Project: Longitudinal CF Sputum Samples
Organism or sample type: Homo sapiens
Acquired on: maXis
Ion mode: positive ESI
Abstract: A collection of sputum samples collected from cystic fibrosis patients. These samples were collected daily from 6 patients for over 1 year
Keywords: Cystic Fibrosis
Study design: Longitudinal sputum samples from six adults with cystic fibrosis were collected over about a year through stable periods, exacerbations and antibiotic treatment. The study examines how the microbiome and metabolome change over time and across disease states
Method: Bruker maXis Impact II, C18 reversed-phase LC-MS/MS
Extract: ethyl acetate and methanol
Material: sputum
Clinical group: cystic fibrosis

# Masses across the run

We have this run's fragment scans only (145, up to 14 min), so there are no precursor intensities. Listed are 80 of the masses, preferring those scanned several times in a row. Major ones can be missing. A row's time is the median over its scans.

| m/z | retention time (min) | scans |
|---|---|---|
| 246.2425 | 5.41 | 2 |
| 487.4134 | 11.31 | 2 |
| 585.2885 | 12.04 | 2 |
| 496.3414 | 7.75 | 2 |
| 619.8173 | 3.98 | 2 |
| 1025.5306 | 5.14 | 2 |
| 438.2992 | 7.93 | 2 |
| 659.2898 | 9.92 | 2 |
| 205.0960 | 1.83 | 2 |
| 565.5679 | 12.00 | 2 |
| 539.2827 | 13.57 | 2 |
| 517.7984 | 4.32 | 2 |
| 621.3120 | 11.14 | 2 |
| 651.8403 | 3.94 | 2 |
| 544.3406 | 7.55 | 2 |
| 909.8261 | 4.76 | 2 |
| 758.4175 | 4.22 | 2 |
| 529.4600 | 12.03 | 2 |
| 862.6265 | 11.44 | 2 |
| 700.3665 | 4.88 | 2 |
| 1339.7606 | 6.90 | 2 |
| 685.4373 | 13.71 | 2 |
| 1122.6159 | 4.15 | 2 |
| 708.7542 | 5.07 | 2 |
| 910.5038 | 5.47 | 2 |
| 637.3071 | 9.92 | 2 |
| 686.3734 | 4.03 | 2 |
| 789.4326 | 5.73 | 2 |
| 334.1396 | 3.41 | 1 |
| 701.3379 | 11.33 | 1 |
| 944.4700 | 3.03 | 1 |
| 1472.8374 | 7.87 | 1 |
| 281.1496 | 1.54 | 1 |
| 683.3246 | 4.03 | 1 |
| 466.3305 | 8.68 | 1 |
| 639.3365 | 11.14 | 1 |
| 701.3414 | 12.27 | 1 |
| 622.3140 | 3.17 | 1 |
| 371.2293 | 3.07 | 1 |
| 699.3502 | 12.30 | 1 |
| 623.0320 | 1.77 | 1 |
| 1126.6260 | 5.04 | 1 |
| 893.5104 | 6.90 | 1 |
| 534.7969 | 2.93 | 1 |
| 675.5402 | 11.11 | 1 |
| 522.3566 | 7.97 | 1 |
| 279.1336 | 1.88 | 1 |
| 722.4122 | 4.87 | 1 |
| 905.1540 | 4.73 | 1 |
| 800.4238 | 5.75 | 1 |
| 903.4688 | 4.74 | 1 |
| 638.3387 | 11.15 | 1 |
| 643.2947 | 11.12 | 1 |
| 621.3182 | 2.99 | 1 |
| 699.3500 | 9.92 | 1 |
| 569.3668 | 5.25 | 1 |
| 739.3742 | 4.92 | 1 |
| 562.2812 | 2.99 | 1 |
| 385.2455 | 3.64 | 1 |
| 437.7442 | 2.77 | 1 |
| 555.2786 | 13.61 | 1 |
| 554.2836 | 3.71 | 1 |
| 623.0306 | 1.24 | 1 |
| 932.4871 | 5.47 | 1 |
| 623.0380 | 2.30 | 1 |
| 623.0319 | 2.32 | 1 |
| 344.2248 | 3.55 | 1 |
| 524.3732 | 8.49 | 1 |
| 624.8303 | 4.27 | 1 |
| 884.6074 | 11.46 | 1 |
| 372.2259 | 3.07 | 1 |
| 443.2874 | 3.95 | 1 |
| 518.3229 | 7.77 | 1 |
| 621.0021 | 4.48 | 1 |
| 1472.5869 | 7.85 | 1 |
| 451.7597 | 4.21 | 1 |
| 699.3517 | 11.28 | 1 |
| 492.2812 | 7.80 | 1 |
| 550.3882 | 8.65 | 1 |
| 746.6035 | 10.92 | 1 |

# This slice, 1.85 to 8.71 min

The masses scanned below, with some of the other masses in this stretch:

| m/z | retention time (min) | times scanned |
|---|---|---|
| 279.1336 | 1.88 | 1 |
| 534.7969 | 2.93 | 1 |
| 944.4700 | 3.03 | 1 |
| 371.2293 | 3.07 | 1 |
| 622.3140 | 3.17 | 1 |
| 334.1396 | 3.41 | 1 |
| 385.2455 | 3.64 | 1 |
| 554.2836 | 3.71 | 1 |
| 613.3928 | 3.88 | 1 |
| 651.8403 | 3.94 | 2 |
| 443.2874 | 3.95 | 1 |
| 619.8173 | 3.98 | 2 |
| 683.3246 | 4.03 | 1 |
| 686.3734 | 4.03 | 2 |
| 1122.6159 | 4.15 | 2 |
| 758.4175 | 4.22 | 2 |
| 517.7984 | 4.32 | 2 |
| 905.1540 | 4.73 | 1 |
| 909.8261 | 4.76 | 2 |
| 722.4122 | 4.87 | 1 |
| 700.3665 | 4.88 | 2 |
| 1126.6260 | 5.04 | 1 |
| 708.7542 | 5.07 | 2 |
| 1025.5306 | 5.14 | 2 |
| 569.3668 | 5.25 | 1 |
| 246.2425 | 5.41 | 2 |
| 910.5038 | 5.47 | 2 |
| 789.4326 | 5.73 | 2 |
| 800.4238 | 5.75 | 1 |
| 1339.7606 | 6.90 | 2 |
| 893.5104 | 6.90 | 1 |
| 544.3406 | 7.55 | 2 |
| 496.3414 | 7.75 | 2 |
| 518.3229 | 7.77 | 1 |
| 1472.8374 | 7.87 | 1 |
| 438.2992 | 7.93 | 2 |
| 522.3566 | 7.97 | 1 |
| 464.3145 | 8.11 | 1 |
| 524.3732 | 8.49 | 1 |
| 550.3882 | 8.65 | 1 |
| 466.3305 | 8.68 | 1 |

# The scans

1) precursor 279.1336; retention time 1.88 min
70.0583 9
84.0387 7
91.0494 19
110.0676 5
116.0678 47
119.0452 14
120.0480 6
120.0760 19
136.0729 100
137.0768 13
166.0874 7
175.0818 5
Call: [M+H]+ of C14H18N2O4; probably tyrosyl-proline, NC(Cc1ccc(O)cc1)C(=O)N1CCCC1C(=O)O or a near isomer. A better scan would help confirm this.
Peak assignments:
91.0494 = C2H7N2O2+ (loss of C12H12O2)
119.0452 = C3H7N2O3+ (loss of C11H12O)

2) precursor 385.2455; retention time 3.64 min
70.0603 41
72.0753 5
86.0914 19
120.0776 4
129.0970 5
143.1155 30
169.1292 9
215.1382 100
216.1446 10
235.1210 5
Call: C18H33N4O5+; most likely C18H32N4O5 as [M+H]+. No structure assigned. Class: Polypeptides. A better scan would help confirm this.
Structure candidates for C18H32N4O5 [M+H]+, most likely first:
0.08 CC(C)CC(NC(=O)CN)C(=O)N1CCCC1C(=O)NC(C(=O)O)C(C)C (in silico)
0.07 CCC(C)C(NC(=O)CN)C(=O)N1CCCC1C(=O)NC(C(=O)O)C(C)C (in silico)
0.85 something else
Peak assignments:
120.0776 = C3H10N3O2+
215.1382 = C10H19N2O3+ (loss of C8H14N2O2)

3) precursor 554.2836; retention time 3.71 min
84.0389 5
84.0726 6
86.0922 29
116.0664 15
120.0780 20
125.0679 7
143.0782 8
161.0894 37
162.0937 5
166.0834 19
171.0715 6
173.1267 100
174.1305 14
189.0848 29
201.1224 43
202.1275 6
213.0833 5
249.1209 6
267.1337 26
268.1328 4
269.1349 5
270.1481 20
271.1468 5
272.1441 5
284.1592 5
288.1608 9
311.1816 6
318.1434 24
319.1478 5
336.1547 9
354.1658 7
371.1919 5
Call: C25H40N5O9+; most likely C25H39N5O9 as [M+H]+. No structure assigned.
Structure candidates for C25H39N5O9 [M+H]+, most likely first:
0.07 CC(C)CC(NC(=O)C(N)CO)C(=O)NC(CO)C(=O)NC(C(=O)NC(Cc1ccccc1)C(=O)O)C(C)O (in silico)
0.04 CCC(C)C(NC(=O)C(N)CO)C(=O)NC(CO)C(=O)NC(C(=O)NC(Cc1ccccc1)C(=O)O)C(C)O (in silico)
0.89 something else
Peak assignments:
201.1224 = C9H17N2O3+
213.0833 = C4H13N4O6+
267.1337 = C13H19N2O4+
268.1328 = C17H18NO2+
269.1349 = C9H21N2O7+
270.1481 = C17H20NO2+
311.1816 = C12H27N2O7+
336.1547 = C16H22N3O5+
354.1658 = C16H24N3O6+
371.1919 = C16H27N4O6+ (loss of C9H13NO3)

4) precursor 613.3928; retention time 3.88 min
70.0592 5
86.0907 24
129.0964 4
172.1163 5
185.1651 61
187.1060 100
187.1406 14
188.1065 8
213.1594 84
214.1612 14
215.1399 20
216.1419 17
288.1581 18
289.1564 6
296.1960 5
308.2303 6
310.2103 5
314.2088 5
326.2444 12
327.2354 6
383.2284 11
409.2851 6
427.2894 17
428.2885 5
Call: C29H53N6O8+; most likely C29H52N6O8 as [M+H]+. No structure assigned. Class: Polypeptides.
Peak assignments:
185.1651 = C10H21N2O+
213.1594 = C11H21N2O2+
288.1581 = C15H20N4O2+•
296.1960 = C15H26N3O3+
326.2444 = C17H32N3O3+
327.2354 = C11H31N6O5+
383.2284 = C18H31N4O5+
409.2851 = C26H37N2O2+

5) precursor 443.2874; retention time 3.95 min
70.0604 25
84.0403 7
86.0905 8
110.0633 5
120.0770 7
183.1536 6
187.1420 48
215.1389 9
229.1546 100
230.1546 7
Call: C21H39N4O6+; most likely C21H38N4O6 as [M+H]+. No structure assigned. A better scan would help confirm this.
Structure candidates for C21H38N4O6 [M+H]+, most likely first:
0.04 CCC(C)C(NC(=O)C1CCCN1C(=O)C(NC(=O)C(N)C(C)O)C(C)CC)C(=O)O (in silico)
0.03 CCC(C)C(NC(=O)C(N)C(C)O)C(=O)N1CCCC1C(=O)NC(CC(C)C)C(=O)O (in silico)
0.03 CCC(C)C(N)C(=O)NC(C(=O)N1CCCC1C(=O)NC(CC(C)C)C(=O)O)C(C)O
0.03 CCC(C)C(NC(=O)C1CCCN1C(=O)C(CC(C)C)NC(=O)C(N)C(C)O)C(=O)O (in silico)
0.87 something else
Peak assignments:
120.0770 = C3H10N3O2+
215.1389 = C10H19N2O3+
229.1546 = C11H21N2O3+
230.1546 = C15H20NO+

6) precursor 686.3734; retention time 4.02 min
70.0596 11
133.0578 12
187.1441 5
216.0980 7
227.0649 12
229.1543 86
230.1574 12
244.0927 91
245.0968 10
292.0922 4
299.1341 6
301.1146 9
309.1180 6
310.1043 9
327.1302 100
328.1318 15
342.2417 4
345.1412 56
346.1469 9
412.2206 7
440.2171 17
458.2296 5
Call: C30H52N7O11+; most likely C30H51N7O11 as [M+H]+. No structure assigned.
Peak assignments:
187.1441 = C9H19N2O2+
216.0980 = C8H14N3O4+
227.0649 = C7H9N5O4+•
229.1543 = C11H21N2O3+
244.0927 = C9H14N3O5+
292.0922 = C13H14N3O5+
301.1146 = C11H17N4O6+
309.1180 = C12H21O9+
310.1043 = C14H12N7O2+
327.1302 = C13H19N4O6+
342.2417 = C22H32NO2+
345.1412 = C13H21N4O7+

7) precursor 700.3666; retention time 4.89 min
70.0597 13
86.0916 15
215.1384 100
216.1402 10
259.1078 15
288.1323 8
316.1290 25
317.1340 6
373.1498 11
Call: Ion formula probably C34H50N7O9+.
Structure candidates for C34H49N7O9 [M+H]+, most likely first:
0.11 CCC(C)C(NC(=O)CNC(=O)CNC(=O)C(Cc1ccccc1)NC(=O)C1CCC(=O)N1)C(=O)N1CCCC1C(=O)NC(C(=O)O)C(C)C (in silico)
0.03 CC(C)CC(NC(=O)CNC(=O)CNC(=O)C(Cc1ccccc1)NC(=O)C1CCC(=O)N1)C(=O)N1CCCC1C(=O)NC(C(=O)O)C(C)C (in silico)
0.86 something else
Peak assignments:
215.1384 = C10H19N2O3+
259.1078 = C14H15N2O3+
316.1290 = C16H18N3O4+

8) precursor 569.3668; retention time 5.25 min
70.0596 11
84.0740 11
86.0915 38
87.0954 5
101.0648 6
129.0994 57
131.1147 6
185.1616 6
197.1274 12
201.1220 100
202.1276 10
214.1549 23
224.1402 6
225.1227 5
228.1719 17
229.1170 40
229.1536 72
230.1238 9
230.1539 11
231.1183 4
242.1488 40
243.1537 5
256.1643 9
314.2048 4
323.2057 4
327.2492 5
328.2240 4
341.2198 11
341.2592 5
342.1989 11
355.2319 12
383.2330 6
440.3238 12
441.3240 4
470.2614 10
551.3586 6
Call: C27H49N6O7+; most likely C27H48N6O7 as [M+H]+. No structure assigned.
Peak assignments:
197.1274 = C10H17N2O2+
214.1549 = C10H20N3O2+
225.1227 = C11H17N2O3+
229.1170 = C8H15N5O3+•
229.1536 = C11H21N2O3+
230.1238 = C8H16N5O3+
230.1539 = C15H20NO+
242.1488 = C11H20N3O3+
323.2057 = C15H31O7+
327.2492 = C15H31N6O2+
341.2198 = C18H31NO5+•
341.2592 = C22H33N2O+
342.1989 = C11H28N5O7+
440.3238 = C22H42N5O4+ (loss of C5H7NO3)
470.2614 = C21H36N5O7+ (loss of C6H13N)

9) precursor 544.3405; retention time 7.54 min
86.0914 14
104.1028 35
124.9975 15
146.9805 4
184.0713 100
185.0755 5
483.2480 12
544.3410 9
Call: The ion is C28H51NO7P+. A better scan would help confirm this.

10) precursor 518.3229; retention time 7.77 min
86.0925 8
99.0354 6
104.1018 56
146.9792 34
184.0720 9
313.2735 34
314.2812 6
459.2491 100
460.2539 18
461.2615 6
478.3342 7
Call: Probably LPC 16:0, C24H50NO7P, as [M+Na]+.
Peak assignments:
313.2735 = C19H37O3+
459.2491 = C21H41NaO7P+ (loss of C3H9N)

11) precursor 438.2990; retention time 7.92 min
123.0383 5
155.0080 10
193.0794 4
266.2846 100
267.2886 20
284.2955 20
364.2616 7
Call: Probably LPE O-16:1, C21H44NO6P, as [M+H]+. This ion alone may not settle the call.
Peak assignments:
266.2846 = C18H36N+ (loss of C3H9O6P)
284.2955 = C18H38NO+ (loss of C3H7O5P)
364.2616 = C18H39NO4P+ (loss of C3H6O2)

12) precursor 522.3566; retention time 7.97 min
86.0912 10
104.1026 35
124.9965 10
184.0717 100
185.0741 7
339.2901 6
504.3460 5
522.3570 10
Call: The ion is C26H53NO7P+. A better scan would help confirm this.

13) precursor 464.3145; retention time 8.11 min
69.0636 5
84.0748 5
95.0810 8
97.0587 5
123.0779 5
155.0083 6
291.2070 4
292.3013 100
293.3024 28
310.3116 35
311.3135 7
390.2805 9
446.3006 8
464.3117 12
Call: The ion is C23H47NO6P+. A better scan would help confirm this.

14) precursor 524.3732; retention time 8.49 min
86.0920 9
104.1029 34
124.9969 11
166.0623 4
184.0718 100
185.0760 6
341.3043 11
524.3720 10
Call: The ion is C26H55NO7P+. A better scan would help confirm this.

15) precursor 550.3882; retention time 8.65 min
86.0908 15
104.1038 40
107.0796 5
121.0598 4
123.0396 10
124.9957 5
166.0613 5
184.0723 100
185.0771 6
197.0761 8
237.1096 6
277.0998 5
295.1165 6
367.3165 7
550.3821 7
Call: Tentatively the lipid LPC 20:1 (C28H56NO7P, [M+H]+). This spectrum alone may not be enough to confirm it.
Peak assignments:
184.0723 = C5H15NO4P+
550.3821 = precursor

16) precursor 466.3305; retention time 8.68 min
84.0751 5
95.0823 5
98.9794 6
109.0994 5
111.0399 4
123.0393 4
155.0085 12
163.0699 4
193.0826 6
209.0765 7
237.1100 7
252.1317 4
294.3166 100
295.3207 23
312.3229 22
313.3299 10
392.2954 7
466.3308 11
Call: Ion formula probably C23H49NO6P+. This ion alone may not settle the call.

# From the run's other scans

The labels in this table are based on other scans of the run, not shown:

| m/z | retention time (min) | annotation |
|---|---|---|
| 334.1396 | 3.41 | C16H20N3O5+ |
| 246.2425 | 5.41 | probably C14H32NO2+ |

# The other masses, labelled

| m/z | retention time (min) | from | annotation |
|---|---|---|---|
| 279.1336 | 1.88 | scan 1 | likely tyrosyl-proline or an isomer, C14H18N2O4 [M+H]+ |
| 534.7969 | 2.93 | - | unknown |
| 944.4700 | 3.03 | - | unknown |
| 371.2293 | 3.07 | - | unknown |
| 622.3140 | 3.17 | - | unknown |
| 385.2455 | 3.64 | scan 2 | probably C18H32N4O5 [M+H]+ |
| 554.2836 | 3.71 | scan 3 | probably C25H39N5O9 [M+H]+ |
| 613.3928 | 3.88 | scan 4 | probably C29H52N6O8 [M+H]+ |
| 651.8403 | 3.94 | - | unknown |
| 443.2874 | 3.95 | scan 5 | probably C21H38N4O6 [M+H]+ |
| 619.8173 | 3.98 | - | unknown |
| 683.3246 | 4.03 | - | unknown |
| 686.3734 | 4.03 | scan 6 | probably C30H51N7O11 [M+H]+ |
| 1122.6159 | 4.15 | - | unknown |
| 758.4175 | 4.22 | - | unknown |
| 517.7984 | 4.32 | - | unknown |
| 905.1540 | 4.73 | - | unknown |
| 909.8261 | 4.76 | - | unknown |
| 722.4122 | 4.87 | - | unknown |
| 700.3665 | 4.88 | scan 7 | tentatively C34H50N7O9+ |
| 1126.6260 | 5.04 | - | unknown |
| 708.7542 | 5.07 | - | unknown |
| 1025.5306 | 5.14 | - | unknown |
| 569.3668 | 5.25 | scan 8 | probably C27H48N6O7 [M+H]+ |
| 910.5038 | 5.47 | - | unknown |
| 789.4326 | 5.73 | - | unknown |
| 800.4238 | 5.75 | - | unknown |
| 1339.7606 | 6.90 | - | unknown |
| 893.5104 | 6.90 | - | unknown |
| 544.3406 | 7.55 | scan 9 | probably C28H51NO7P+ |
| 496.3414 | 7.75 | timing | probably [M+H]+ of the molecule that gives 518.3229 (likely LPC 16:0) |
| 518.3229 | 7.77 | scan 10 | likely LPC 16:0, C24H50NO7P [M+Na]+ |
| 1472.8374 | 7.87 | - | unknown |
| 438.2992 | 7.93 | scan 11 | likely LPE O-16:1, C21H44NO6P [M+H]+ |
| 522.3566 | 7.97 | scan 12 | probably C26H53NO7P+ |
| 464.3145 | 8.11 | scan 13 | probably C23H47NO6P+ |
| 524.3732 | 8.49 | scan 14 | probably C26H55NO7P+ |
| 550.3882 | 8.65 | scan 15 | tentatively LPC 20:1, C28H56NO7P [M+H]+ |
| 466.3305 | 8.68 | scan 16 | tentatively C23H49NO6P+ |

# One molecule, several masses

- At 7.77 min, 2 masses probably come from one molecule, likely LPC 16:0 (C24H50NO7P): 518.3229 [M+Na]+ and 496.3414 [M+H]+.